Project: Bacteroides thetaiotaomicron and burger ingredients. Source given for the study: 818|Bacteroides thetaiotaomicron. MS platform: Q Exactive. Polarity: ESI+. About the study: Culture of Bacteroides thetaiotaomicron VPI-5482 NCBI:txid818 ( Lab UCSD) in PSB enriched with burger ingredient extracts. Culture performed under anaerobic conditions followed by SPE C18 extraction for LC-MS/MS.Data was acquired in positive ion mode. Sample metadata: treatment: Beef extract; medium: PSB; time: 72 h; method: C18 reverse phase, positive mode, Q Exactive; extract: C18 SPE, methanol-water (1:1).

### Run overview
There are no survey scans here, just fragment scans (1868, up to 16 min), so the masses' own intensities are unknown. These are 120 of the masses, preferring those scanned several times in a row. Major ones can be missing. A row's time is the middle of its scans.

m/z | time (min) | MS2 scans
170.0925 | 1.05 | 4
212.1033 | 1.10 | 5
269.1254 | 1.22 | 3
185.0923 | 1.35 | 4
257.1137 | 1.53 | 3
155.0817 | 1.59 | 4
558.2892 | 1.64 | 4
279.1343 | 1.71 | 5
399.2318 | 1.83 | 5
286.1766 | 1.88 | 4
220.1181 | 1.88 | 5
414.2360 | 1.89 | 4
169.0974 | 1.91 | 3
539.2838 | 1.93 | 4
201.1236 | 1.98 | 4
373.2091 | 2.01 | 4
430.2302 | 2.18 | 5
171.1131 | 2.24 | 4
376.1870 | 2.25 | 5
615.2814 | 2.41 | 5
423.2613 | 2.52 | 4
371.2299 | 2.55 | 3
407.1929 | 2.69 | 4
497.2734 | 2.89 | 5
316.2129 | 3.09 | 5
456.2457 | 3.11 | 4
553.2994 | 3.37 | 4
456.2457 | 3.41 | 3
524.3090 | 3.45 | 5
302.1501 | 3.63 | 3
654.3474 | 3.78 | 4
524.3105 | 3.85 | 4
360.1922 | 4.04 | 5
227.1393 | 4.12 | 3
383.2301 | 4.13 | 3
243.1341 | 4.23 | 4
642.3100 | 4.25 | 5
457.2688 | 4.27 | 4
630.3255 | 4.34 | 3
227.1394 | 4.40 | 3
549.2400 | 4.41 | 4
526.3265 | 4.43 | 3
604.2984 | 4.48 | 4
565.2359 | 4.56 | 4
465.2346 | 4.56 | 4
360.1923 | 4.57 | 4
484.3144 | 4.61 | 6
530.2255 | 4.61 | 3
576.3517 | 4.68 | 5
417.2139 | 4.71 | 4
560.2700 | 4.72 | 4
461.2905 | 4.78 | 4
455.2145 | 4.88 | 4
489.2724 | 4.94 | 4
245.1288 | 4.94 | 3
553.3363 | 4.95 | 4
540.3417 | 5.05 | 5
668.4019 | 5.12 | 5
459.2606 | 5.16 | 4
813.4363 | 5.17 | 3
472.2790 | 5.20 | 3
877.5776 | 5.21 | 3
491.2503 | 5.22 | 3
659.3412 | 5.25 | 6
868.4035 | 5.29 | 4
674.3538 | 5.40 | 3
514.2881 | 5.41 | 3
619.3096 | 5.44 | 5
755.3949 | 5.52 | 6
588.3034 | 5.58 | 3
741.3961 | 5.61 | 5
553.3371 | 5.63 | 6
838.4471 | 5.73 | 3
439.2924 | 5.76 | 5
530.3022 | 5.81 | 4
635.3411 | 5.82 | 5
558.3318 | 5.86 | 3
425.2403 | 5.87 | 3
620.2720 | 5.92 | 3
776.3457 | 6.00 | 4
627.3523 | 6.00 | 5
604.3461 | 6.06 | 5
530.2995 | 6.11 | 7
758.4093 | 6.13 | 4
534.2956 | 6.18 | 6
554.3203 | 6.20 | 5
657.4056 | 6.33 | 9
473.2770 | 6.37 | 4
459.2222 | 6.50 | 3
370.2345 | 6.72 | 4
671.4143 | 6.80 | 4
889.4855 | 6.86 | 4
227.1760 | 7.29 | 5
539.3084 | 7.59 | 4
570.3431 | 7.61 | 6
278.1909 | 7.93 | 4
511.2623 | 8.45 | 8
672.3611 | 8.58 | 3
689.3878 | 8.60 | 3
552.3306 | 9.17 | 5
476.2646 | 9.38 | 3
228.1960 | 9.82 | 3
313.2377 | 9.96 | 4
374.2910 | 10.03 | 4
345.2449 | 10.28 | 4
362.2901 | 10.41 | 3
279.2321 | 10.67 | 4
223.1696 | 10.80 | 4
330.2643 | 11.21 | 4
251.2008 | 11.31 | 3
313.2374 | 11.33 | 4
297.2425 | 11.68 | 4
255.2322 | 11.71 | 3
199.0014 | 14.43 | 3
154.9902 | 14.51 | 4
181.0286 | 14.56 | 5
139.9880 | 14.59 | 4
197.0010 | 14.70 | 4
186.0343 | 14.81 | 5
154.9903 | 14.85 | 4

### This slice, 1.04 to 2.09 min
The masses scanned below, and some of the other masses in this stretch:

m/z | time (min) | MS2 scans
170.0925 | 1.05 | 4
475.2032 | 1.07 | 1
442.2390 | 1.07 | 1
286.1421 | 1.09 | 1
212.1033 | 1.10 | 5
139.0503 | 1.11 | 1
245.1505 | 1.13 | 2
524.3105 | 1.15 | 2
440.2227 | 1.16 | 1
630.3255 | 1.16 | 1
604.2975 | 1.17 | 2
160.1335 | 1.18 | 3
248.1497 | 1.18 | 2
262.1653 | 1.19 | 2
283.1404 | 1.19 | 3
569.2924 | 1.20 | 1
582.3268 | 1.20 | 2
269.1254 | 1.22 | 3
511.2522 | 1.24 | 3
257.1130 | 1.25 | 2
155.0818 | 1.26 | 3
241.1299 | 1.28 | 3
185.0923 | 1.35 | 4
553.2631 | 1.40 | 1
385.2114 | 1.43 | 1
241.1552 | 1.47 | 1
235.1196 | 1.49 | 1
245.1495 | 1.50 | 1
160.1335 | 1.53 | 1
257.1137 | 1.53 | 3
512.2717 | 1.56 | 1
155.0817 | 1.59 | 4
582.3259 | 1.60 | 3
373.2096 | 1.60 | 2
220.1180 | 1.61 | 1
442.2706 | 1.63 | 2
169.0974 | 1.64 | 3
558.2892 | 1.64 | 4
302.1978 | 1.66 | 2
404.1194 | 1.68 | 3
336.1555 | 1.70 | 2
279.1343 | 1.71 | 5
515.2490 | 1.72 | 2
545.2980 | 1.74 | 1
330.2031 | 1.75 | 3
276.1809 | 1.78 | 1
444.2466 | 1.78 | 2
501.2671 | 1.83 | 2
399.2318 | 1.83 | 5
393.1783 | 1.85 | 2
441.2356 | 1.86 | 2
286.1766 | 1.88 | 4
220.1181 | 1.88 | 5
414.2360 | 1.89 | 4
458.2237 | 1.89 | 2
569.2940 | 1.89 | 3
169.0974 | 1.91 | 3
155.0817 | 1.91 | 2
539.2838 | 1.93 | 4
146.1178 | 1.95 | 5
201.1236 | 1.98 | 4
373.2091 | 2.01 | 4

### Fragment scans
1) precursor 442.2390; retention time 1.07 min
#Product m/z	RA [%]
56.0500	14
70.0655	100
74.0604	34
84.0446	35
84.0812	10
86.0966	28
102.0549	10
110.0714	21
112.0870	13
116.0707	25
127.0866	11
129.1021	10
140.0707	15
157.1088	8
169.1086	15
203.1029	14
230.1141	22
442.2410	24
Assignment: Low-mass fragments fit 169.1086 C7H13N4O+, 157.1088 C6H13N4O+, 140.0707 C7H10NO2+, 129.1021 C6H13N2O+, 127.0866 C6H11N2O+, 116.0707 C5H10NO2+, 112.0870 C5H10N3+, 110.0714 C5H8N3+, 102.0549 C4H8NO2+, 86.0966 C5H12N+, 84.0812 C5H10N+, 84.0446 C4H6NO+, 74.0604 C3H8NO+, 70.0655 C4H8N+, 56.0500 C3H6N+. Possible markers: 110.0714 (histidine immonium), 86.0966 (leucine or isoleucine immonium), 84.0446 (glutamate or glutamine fragment).

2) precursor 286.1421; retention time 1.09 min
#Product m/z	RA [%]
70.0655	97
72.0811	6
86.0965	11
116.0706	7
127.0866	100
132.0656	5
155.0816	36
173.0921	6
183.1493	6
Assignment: Low-mass fragments fit 127.0866 C6H11N2O+, 116.0706 C5H10NO2+, 86.0965 C5H12N+, 72.0811 C4H10N+, 70.0655 C4H8N+. Possible markers: 70.0655 (proline immonium).

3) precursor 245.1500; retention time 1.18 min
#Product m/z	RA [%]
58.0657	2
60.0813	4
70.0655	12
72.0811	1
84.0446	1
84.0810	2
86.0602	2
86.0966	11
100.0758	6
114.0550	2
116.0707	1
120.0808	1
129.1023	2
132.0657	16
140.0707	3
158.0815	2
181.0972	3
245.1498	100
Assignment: Likely formula C11H20N2O4 ([M+H]+, ion C11H21N2O4+). Confidence 0.77. Class: Carboxylic acids and derivatives.
Fragment ions:
m/z 58.0657 C3H8N+
m/z 60.0813 C3H10N+
m/z 70.0655 C4H8N+
m/z 72.0811 C4H10N+
m/z 84.0446 C4H6NO+
m/z 84.0810 C5H10N+
m/z 86.0602 C4H8NO+
m/z 86.0966 C5H12N+
m/z 100.0758 C5H10NO+
m/z 114.0550 C5H8NO2+
m/z 116.0707 C5H10NO2+
m/z 120.0808 C8H10N+
m/z 129.1023 C6H13N2O+
m/z 132.0657 C5H10NO3+
m/z 140.0707 C7H10NO2+
m/z 158.0815 C7H12NO3+
m/z 181.0972 C9H13N2O2+
m/z 245.1498 C11H21N2O4+ (precursor)
Candidates for C11H20N2O4 [M+H]+, with the chance of each:
isoleucyl-hydroxyproline, CCC(C)C(N)C(=O)N1CC(O)CC1C(=O)O: 0.10
CC(C)CC(N)C(=O)N1CC(O)CC1C(=O)O: 0.09
other: 0.81

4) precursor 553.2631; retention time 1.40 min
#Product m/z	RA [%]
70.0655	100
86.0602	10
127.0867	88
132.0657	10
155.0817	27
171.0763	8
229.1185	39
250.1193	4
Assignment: Tentatively NCC(=O)N1CCCC1C(=O)N1CC(O)CC1C(=O)NCC(=O)N1CCCC1C(=O)N1CC(O)CC1C(=O)O or a related isomer (C24H36N6O9, [M+H]+). Confidence 0.52. Class: Carboxylic acids and derivatives.
Fragment ions:
m/z 70.0655 C4H8N+
m/z 86.0602 C4H8NO+
m/z 127.0867 C6H11N2O+
m/z 132.0657 C5H10NO3+
m/z 155.0817 C7H11N2O2+
m/z 171.0763 C7H11N2O3+
m/z 229.1185 C10H17N2O4+
m/z 250.1193 C12H16N3O3+
Candidates for C24H36N6O9 [M+H]+, with the chance of each:
NCC(=O)N1CCCC1C(=O)N1CC(O)CC1C(=O)NCC(=O)N1CCCC1C(=O)N1CC(O)CC1C(=O)O: 0.37
other: 0.63

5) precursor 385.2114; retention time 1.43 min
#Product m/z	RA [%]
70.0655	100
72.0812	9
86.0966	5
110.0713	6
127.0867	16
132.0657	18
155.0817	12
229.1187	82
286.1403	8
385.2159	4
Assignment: Low-mass fragments fit 155.0817 C7H11N2O2+, 132.0657 C5H10NO3+, 127.0867 C6H11N2O+, 110.0713 C5H8N3+, 86.0966 C5H12N+, 72.0812 C4H10N+, 70.0655 C4H8N+. Possible markers: 70.0655 (proline immonium). Ranked ion formulas (unconfirmed): C22H29N2O4+, score 0.12.

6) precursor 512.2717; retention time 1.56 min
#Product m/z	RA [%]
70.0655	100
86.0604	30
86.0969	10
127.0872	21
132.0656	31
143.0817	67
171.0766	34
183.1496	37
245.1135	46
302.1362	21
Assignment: Ion formula probably C23H38N5O8+. Confidence 0.51.
Fragment ions:
m/z 70.0655 C4H8N+
m/z 86.0604 C4H8NO+
m/z 86.0969 C5H12N+
m/z 127.0872 C6H11N2O+
m/z 132.0656 C5H10NO3+
m/z 143.0817 C6H11N2O2+
m/z 171.0766 C7H11N2O3+
m/z 183.1496 C10H19N2O+
m/z 245.1135 C10H17N2O5+

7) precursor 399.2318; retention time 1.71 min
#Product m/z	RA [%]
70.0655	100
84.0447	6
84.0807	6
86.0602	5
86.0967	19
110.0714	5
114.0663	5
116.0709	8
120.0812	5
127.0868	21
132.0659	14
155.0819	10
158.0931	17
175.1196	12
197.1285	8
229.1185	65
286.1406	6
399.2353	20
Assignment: Low-mass fragments fit 155.0819 C7H11N2O2+, 132.0659 C5H10NO3+, 127.0868 C6H11N2O+, 120.0812 C8H10N+, 116.0709 C5H10NO2+, 114.0663 C4H8N3O+, 110.0714 C5H8N3+, 86.0967 C5H12N+, 86.0602 C4H8NO+, 84.0807 C5H10N+, 84.0447 C4H6NO+, 70.0655 C4H8N+. Possible markers: 86.0967 (leucine or isoleucine immonium), 70.0655 (proline immonium). Ranked ion formulas (unconfirmed): C20H35N2O4S+, score 0.40.

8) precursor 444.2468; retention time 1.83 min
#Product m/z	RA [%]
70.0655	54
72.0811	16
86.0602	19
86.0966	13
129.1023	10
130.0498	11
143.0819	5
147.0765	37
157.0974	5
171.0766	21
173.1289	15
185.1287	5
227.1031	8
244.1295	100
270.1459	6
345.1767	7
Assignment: Likely formula C19H33N5O7 ([M+H]+, ion C19H34N5O7+). Confidence 0.96.
Fragment ions:
m/z 70.0655 C4H8N+
m/z 72.0811 C4H10N+
m/z 86.0602 C4H8NO+
m/z 86.0966 C5H12N+
m/z 129.1023 C6H13N2O+
m/z 130.0498 C5H8NO3+
m/z 143.0819 C6H11N2O2+
m/z 147.0765 C5H11N2O3+
m/z 157.0974 C7H13N2O2+
m/z 171.0766 C7H11N2O3+
m/z 173.1289 C8H17N2O2+
m/z 185.1287 C9H17N2O2+
m/z 227.1031 C10H15N2O4+
m/z 244.1295 C10H18N3O4+
m/z 270.1459 C12H20N3O4+
m/z 345.1767 C14H25N4O6+

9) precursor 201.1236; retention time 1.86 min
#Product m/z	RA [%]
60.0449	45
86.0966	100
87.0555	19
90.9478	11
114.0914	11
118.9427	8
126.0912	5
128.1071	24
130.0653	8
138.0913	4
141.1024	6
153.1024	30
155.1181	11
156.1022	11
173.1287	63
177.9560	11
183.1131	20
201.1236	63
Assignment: Composition C9H17N2O3+; not identified further. Confidence 1.00.
Fragment ions:
m/z 60.0449 C2H6NO+
m/z 86.0966 C5H12N+
m/z 87.0555 C3H7N2O+
m/z 114.0914 C6H12NO+
m/z 126.0912 C7H12NO+
m/z 128.1071 C7H14NO+
m/z 130.0653 C9H8N+
m/z 138.0913 C8H12NO+
m/z 141.1024 C7H13N2O+
m/z 153.1024 C8H13N2O+
m/z 155.1181 C8H15N2O+
m/z 156.1022 C8H14NO2+
m/z 173.1287 C8H17N2O2+
m/z 183.1131 C9H15N2O2+
m/z 201.1236 C9H17N2O3+ (precursor)

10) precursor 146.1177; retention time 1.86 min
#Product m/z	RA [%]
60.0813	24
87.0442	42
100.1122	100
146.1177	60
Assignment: Composition C7H16NO2+; not identified further. Confidence 1.00. Class: Carboxylic acids and derivatives.
Fragment ions:
m/z 60.0813 C3H10N+
m/z 87.0442 C4H7O2+
m/z 100.1122 C6H14N+
m/z 146.1177 C7H16NO2+ (precursor)

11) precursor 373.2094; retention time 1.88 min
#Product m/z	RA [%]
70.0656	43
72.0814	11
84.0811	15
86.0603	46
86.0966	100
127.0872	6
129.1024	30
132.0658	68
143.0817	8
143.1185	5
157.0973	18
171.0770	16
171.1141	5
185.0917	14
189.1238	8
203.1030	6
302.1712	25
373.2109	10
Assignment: Likely formula C16H28N4O6 ([M+H]+, ion C16H29N4O6+). Confidence 0.93.
Fragment ions:
m/z 70.0656 C4H8N+
m/z 72.0814 C4H10N+
m/z 84.0811 C5H10N+
m/z 86.0603 C4H8NO+
m/z 86.0966 C5H12N+
m/z 127.0872 C6H11N2O+
m/z 129.1024 C6H13N2O+
m/z 132.0658 C5H10NO3+
m/z 143.0817 C6H11N2O2+
m/z 143.1185 C7H15N2O+
m/z 157.0973 C7H13N2O2+
m/z 171.0770 C7H11N2O3+
m/z 185.0917 C8H13N2O3+
m/z 189.1238 C8H17N2O3+
m/z 203.1030 C8H15N2O4+
m/z 302.1712 C13H24N3O5+
m/z 373.2109 C16H29N4O6+ (precursor)
Candidates for C16H28N4O6 [M+H]+, with the chance of each:
CC(C)CC(NC(=O)CNC(=O)C(C)N)C(=O)N1CC(O)CC1C(=O)O (in silico): 0.18
other: 0.82

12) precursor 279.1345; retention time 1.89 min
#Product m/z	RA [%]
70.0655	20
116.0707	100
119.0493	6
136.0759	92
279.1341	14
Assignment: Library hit: tyrosyl-proline; C14H18N2O4; [M+H]+; C1CCC(C(=O)O)N1C(=O)C(N)Cc1ccc(O)cc1.
Fragment ions:
m/z 70.0655 C4H8N+ pyrrolinium (proline/pyrrolidine immonium)
m/z 116.0707 C5H10NO2+ (piece *N1CCCC1C(=O)O)
m/z 119.0493 C8H7O+
m/z 136.0759 C8H10NO+ tyrosine immonium
m/z 279.1341 C14H19N2O4+ (precursor)

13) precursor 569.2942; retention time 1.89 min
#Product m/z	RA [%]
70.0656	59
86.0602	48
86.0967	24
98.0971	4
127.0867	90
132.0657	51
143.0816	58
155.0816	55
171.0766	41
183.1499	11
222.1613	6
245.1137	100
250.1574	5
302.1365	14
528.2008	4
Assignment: Likely formula C25H40N6O9 ([M+H]+, ion C25H41N6O9+). Confidence 0.99.
Fragment ions:
m/z 70.0656 C4H8N+
m/z 86.0602 C4H8NO+
m/z 86.0967 C5H12N+
m/z 98.0971 C6H12N+
m/z 127.0867 C6H11N2O+
m/z 132.0657 C5H10NO3+
m/z 143.0816 C6H11N2O2+
m/z 155.0816 C7H11N2O2+
m/z 171.0766 C7H11N2O3+
m/z 183.1499 C10H19N2O+
m/z 245.1137 C10H17N2O5+

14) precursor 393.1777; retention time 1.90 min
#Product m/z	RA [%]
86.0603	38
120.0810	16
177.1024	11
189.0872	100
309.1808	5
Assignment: Likely formula C18H24N4O6 ([M+H]+, ion C18H25N4O6+). Confidence 0.99.
Fragment ions:
m/z 86.0603 C4H8NO+
m/z 120.0810 C8H10N+
m/z 177.1024 C10H13N2O+
m/z 189.0872 C7H13N2O4+
m/z 309.1808 C16H25N2O4+
Candidates for C18H24N4O6 [M+H]+, with the chance of each:
NC(Cc1ccccc1)C(=O)NCC(=O)N1CC(O)CC1C(=O)NCC(=O)O (in silico): 0.19
NCC(=O)NC(Cc1ccccc1)C(=O)N1CC(O)CC1C(=O)NCC(=O)O (in silico): 0.03
other: 0.78

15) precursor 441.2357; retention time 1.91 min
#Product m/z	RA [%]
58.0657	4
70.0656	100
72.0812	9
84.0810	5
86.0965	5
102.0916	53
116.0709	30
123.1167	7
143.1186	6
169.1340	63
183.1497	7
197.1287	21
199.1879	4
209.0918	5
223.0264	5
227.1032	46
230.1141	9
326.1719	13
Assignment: Likely formula C20H32N4O7 ([M+H]+, ion C20H33N4O7+). Confidence 0.95.
Fragment ions:
m/z 58.0657 C3H8N+
m/z 70.0656 C4H8N+
m/z 72.0812 C4H10N+
m/z 84.0810 C5H10N+
m/z 86.0965 C5H12N+
m/z 102.0916 C5H12NO+
m/z 116.0709 C5H10NO2+
m/z 123.1167 C9H15+
m/z 143.1186 C7H15N2O+
m/z 169.1340 C9H17N2O+
m/z 183.1497 C10H19N2O+
m/z 197.1287 C10H17N2O2+
m/z 209.0918 C10H13N2O3+
m/z 227.1032 C10H15N2O4+
m/z 230.1141 C9H16N3O4+
m/z 326.1719 C15H24N3O5+
Candidates for C20H32N4O7 [M+H]+, with the chance of each:
CC(C)C(NC(=O)C1CCCN1)C(=O)NC(CCC(=O)O)C(=O)N1CCCC1C(=O)O (in silico): 0.22
other: 0.78

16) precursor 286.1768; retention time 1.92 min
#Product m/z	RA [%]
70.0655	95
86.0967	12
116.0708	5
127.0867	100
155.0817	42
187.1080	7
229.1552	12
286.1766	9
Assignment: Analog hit: diprotin A | CCC(C)C(N)C(=O)N1CCCC1C(=O)NC(C(=O)O)C(C)CC | [M+H]+ | delta -56.0626 | -C4H8. So [M+H]+ of C13H23N3O4. Treat the relationship as a lead only.
Fragment ions:
m/z 70.0655 C4H8N+
m/z 86.0967 C5H12N+
m/z 116.0708 C5H10NO2+
m/z 127.0867 C6H11N2O+
m/z 155.0817 C7H11N2O2+
m/z 229.1552 C11H21N2O3+
m/z 286.1766 C13H24N3O4+ (precursor)

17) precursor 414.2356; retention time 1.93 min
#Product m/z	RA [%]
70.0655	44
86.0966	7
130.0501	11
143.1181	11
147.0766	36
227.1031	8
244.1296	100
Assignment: Likely formula C18H31N5O6 ([M+H]+, ion C18H32N5O6+). Confidence 1.00.
Fragment ions:
m/z 70.0655 C4H8N+
m/z 86.0966 C5H12N+
m/z 130.0501 C5H8NO3+
m/z 143.1181 C7H15N2O+
m/z 147.0766 C5H11N2O3+
m/z 227.1031 C10H15N2O4+
m/z 244.1296 C10H18N3O4+
Candidates for C18H31N5O6 [M+H]+, with the chance of each:
CC(C)CC(NC(=O)CN)C(=O)N1CCCC1C(=O)NC(CCC(N)=O)C(=O)O (in silico): 0.06
CCC(C)C(NC(=O)CN)C(=O)N1CCCC1C(=O)NC(CCC(N)=O)C(=O)O (in silico): 0.05
other: 0.89

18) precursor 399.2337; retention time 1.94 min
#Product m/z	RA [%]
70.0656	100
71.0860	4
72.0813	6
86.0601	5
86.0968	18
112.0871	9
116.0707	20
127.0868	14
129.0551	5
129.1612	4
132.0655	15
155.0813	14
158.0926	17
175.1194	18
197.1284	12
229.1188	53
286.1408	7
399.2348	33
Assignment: Likely formula C17H30N6O5 ([M+H]+, ion C17H31N6O5+). Confidence 0.76.
Fragment ions:
m/z 70.0656 C4H8N+
m/z 71.0860 C5H11+
m/z 72.0813 C4H10N+
m/z 86.0601 C4H8NO+
m/z 86.0968 C5H12N+
m/z 112.0871 C5H10N3+
m/z 116.0707 C5H10NO2+
m/z 127.0868 C6H11N2O+
m/z 129.0551 C6H9O3+
m/z 132.0655 C5H10NO3+
m/z 155.0813 C7H11N2O2+
m/z 158.0926 C6H12N3O2+
m/z 175.1194 C6H15N4O2+
m/z 197.1284 C10H17N2O2+
m/z 229.1188 C10H17N2O4+
m/z 286.1408 C12H20N3O5+
m/z 399.2348 C17H31N6O5+ (precursor)
Candidates for C17H30N6O5 [M+H]+, with the chance of each:
CC(C)CC(NC(=O)C1CCC(=O)N1)C(=O)NC(CCCN=C(N)N)C(=O)O: 0.12
Pyroglutamylisoleucylarginine, CCC(C)C(NC(=O)C1CCC(=O)N1)C(=O)NC(CCCN=C(N)N)C(=O)O: 0.06
other: 0.82

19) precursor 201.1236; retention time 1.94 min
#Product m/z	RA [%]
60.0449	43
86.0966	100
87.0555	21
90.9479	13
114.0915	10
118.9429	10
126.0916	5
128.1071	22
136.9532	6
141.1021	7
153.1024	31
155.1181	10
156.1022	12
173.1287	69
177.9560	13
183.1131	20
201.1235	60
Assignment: Likely formula C9H16N2O3 ([M+H]+, ion C9H17N2O3+). Confidence 0.88.
Fragment ions:
m/z 60.0449 C2H6NO+
m/z 86.0966 C5H12N+
m/z 87.0555 C3H7N2O+
m/z 114.0915 C6H12NO+
m/z 126.0916 C7H12NO+
m/z 128.1071 C7H14NO+
m/z 141.1021 C7H13N2O+
m/z 153.1024 C8H13N2O+
m/z 155.1181 C8H15N2O+
m/z 156.1022 C8H14NO2+
m/z 173.1287 C8H17N2O2+
m/z 183.1131 C9H15N2O2+
m/z 201.1235 C9H17N2O3+ (precursor)

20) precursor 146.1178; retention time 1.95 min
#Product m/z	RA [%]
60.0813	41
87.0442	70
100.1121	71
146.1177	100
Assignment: Composition C7H16NO2+; not identified further. Confidence 1.00.
Fragment ions:
m/z 60.0813 C3H10N+
m/z 87.0442 C4H7O2+
m/z 100.1121 C6H14N+
m/z 146.1177 C7H16NO2+ (precursor)

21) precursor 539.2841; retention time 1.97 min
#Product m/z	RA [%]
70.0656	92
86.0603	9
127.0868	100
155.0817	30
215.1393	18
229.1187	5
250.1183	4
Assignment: Likely formula C24H38N6O8 ([M+H]+, ion C24H39N6O8+). Confidence 0.99.
Fragment ions:
m/z 70.0656 C4H8N+
m/z 86.0603 C4H8NO+
m/z 127.0868 C6H11N2O+
m/z 155.0817 C7H11N2O2+
m/z 215.1393 C10H19N2O3+
m/z 229.1187 C10H17N2O4+
m/z 250.1183 C12H16N3O3+
Candidates for C24H38N6O8 [M+H]+, with the chance of each:
CC(C)C(NC(=O)C1CCCN1C(=O)CNC(=O)C1CC(O)CN1C(=O)C1CCCN1C(=O)CN)C(=O)O (in silico): 0.15
other: 0.85

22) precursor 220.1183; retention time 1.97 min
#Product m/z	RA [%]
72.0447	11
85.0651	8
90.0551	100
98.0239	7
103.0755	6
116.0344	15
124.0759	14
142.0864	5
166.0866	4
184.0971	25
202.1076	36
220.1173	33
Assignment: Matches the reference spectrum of pantothenic acid. Formula C9H17NO5, ion [M+H]+, structure CC(C)(CO)C(O)C(=O)NCCC(=O)O.
Fragment ions:
m/z 72.0447 C3H6NO+
m/z 85.0651 C5H9O+
m/z 90.0551 C3H8NO2+
m/z 98.0239 C4H4NO2+
m/z 103.0755 C5H11O2+ (piece *C(O)C(C)(C)CO)
m/z 116.0344 C4H6NO3+ (piece *C(=O)NCCC(=O)O)
m/z 124.0759 C7H10NO+
m/z 142.0864 C7H12NO2+
m/z 166.0866 C9H12NO2+
m/z 184.0971 C9H14NO3+
m/z 202.1076 C9H16NO4+
m/z 220.1173 C9H18NO5+ (precursor)

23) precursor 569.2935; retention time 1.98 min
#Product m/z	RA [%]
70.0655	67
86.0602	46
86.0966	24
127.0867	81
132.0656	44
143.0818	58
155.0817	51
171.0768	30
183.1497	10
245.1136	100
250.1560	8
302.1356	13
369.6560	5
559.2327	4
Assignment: Likely formula C25H40N6O9 ([M+H]+, ion C25H41N6O9+). Confidence 0.99.
Fragment ions:
m/z 70.0655 C4H8N+
m/z 86.0602 C4H8NO+
m/z 86.0966 C5H12N+
m/z 127.0867 C6H11N2O+
m/z 132.0656 C5H10NO3+
m/z 143.0818 C6H11N2O2+
m/z 155.0817 C7H11N2O2+
m/z 171.0768 C7H11N2O3+
m/z 183.1497 C10H19N2O+
m/z 245.1136 C10H17N2O5+
m/z 250.1560 C13H20N3O2+
m/z 302.1356 C12H20N3O6+

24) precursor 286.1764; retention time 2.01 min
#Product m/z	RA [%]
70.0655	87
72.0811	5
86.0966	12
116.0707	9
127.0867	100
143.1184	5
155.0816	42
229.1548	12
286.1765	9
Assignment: Level 3: related to the [M+H]+ ion of diprotin A, CCC(C)C(N)C(=O)N1CCCC1C(=O)NC(C(=O)O)C(C)CC, with -C4H8 (-56.0626 Da). That gives C13H23N3O4 ([M+H]+). Treat the relationship as a lead only.
Fragment ions:
m/z 70.0655 C4H8N+
m/z 72.0811 C4H10N+
m/z 86.0966 C5H12N+
m/z 116.0707 C5H10NO2+
m/z 127.0867 C6H11N2O+
m/z 155.0816 C7H11N2O2+
m/z 229.1548 C11H21N2O3+
m/z 286.1765 C13H24N3O4+ (precursor)

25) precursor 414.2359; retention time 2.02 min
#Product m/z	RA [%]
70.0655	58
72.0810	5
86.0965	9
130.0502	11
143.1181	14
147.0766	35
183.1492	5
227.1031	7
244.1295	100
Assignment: Likely formula C18H31N5O6 ([M+H]+, ion C18H32N5O6+). Confidence 1.00.
Fragment ions:
m/z 70.0655 C4H8N+
m/z 72.0810 C4H10N+
m/z 86.0965 C5H12N+
m/z 130.0502 C5H8NO3+
m/z 143.1181 C7H15N2O+
m/z 147.0766 C5H11N2O3+
m/z 183.1492 C10H19N2O+
m/z 227.1031 C10H15N2O4+
m/z 244.1295 C10H18N3O4+
Candidates for C18H31N5O6 [M+H]+, with the chance of each:
CC(C)CC(NC(=O)CN)C(=O)N1CCCC1C(=O)NC(CCC(N)=O)C(=O)O (in silico): 0.06
CCC(C)C(NC(=O)CN)C(=O)N1CCCC1C(=O)NC(CCC(N)=O)C(=O)O (in silico): 0.05
other: 0.89

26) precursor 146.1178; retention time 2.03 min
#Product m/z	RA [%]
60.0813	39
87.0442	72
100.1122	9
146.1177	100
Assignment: Composition C7H16NO2+; not identified further. Confidence 1.00.
Fragment ions:
m/z 60.0813 C3H10N+
m/z 87.0442 C4H7O2+
m/z 100.1122 C6H14N+
m/z 146.1177 C7H16NO2+ (precursor)

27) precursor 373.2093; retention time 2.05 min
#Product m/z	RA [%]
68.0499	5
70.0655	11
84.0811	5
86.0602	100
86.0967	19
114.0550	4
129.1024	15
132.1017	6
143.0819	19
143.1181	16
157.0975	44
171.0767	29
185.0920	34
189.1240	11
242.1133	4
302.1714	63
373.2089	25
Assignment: Likely formula C16H28N4O6 ([M+H]+, ion C16H29N4O6+). Confidence 0.99.
Fragment ions:
m/z 68.0499 C4H6N+
m/z 70.0655 C4H8N+
m/z 84.0811 C5H10N+
m/z 86.0602 C4H8NO+
m/z 86.0967 C5H12N+
m/z 114.0550 C5H8NO2+
m/z 129.1024 C6H13N2O+
m/z 132.1017 C6H14NO2+
m/z 143.0819 C6H11N2O2+
m/z 143.1181 C7H15N2O+
m/z 157.0975 C7H13N2O2+
m/z 171.0767 C7H11N2O3+
m/z 185.0920 C8H13N2O3+
m/z 189.1240 C8H17N2O3+
m/z 242.1133 C10H16N3O4+
m/z 302.1714 C13H24N3O5+
m/z 373.2089 C16H29N4O6+ (precursor)
Candidates for C16H28N4O6 [M+H]+, with the chance of each:
CC(C)CC(NC(=O)CNC(=O)C1CC(O)CN1C(=O)C(C)N)C(=O)O (in silico): 0.09
CCC(C)C(NC(=O)CNC(=O)C1CC(O)CN1C(=O)C(C)N)C(=O)O (in silico): 0.03
other: 0.88

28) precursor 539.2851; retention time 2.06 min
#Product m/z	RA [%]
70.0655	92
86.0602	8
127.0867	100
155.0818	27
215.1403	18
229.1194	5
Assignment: Likely formula C24H38N6O8 ([M+H]+, ion C24H39N6O8+). Confidence 0.97. Class: Polypeptides.
Fragment ions:
m/z 70.0655 C4H8N+
m/z 86.0602 C4H8NO+
m/z 127.0867 C6H11N2O+
m/z 155.0818 C7H11N2O2+
m/z 215.1403 C10H19N2O3+
Candidates for C24H38N6O8 [M+H]+, with the chance of each:
CC(C)C(NC(=O)C1CCCN1C(=O)CNC(=O)C1CC(O)CN1C(=O)C1CCCN1C(=O)CN)C(=O)O (in silico): 0.15
other: 0.85

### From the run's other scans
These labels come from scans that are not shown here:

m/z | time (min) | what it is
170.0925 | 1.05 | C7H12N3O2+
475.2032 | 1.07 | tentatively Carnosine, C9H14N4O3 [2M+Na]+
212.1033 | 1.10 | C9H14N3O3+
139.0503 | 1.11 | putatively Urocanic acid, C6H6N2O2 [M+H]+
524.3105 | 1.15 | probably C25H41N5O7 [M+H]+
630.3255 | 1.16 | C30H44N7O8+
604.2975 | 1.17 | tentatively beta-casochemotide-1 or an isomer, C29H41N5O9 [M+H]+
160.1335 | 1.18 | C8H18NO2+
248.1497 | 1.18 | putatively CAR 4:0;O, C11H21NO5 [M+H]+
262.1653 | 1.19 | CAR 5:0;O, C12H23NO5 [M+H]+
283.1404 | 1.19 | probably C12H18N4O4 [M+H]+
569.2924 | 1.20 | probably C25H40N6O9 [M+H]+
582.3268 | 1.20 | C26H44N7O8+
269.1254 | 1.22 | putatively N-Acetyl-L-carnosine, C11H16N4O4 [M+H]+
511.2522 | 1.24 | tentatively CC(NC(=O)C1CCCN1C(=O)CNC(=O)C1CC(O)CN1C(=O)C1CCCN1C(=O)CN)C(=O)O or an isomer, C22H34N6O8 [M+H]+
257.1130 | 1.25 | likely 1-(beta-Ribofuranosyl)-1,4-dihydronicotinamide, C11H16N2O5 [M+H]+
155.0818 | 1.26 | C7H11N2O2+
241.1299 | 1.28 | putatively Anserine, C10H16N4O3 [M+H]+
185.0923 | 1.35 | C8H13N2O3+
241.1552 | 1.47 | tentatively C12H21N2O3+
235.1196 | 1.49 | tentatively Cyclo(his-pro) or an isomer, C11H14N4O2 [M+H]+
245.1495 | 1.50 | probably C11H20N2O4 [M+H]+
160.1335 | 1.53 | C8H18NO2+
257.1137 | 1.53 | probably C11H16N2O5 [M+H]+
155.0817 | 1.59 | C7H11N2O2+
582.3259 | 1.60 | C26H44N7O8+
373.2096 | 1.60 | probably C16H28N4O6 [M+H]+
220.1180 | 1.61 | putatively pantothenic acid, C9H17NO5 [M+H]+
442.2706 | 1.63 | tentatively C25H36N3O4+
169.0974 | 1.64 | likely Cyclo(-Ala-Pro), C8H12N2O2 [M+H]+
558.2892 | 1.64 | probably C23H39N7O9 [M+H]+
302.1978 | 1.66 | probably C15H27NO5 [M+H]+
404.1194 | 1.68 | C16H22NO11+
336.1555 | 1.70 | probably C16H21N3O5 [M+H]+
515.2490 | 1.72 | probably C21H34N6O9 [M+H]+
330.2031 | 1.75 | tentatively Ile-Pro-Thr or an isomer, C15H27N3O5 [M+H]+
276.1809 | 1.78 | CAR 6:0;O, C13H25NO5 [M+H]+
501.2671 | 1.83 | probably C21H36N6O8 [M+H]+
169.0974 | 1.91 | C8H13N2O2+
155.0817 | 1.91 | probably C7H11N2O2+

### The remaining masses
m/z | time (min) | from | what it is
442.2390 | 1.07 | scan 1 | unlabelled
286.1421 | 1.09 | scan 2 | unlabelled
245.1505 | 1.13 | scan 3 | probably C11H20N2O4 [M+H]+
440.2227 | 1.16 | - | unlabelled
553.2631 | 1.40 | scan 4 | tentatively NCC(=O)N1CCCC1C(=O)N1CC(O)CC1C(=O)NCC(=O)N1CCCC1C(=O)N1CC(O)CC1C(=O)O or an isomer, C24H36N6O9 [M+H]+
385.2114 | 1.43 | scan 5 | unlabelled
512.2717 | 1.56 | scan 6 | tentatively C23H38N5O8+
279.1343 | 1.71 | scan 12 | putatively tyrosyl-proline, C14H18N2O4 [M+H]+
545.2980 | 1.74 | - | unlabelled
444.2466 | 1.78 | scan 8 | probably C19H33N5O7 [M+H]+
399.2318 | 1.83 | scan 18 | probably C17H30N6O5 [M+H]+
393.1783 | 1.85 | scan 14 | probably C18H24N4O6 [M+H]+
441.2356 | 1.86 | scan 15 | probably C20H32N4O7 [M+H]+
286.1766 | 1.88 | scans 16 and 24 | probably C13H23N3O4 [M+H]+
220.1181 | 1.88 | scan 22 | putatively pantothenic acid, C9H17NO5 [M+H]+
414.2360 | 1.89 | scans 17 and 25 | probably C18H31N5O6 [M+H]+
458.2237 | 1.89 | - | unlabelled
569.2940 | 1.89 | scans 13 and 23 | probably C25H40N6O9 [M+H]+
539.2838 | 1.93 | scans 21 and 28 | probably C24H38N6O8 [M+H]+
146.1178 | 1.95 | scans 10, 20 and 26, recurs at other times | C7H16NO2+ (perhaps background, or a peak's tail)
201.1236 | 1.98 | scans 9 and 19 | probably C9H16N2O3 [M+H]+
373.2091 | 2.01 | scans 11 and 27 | probably C16H28N4O6 [M+H]+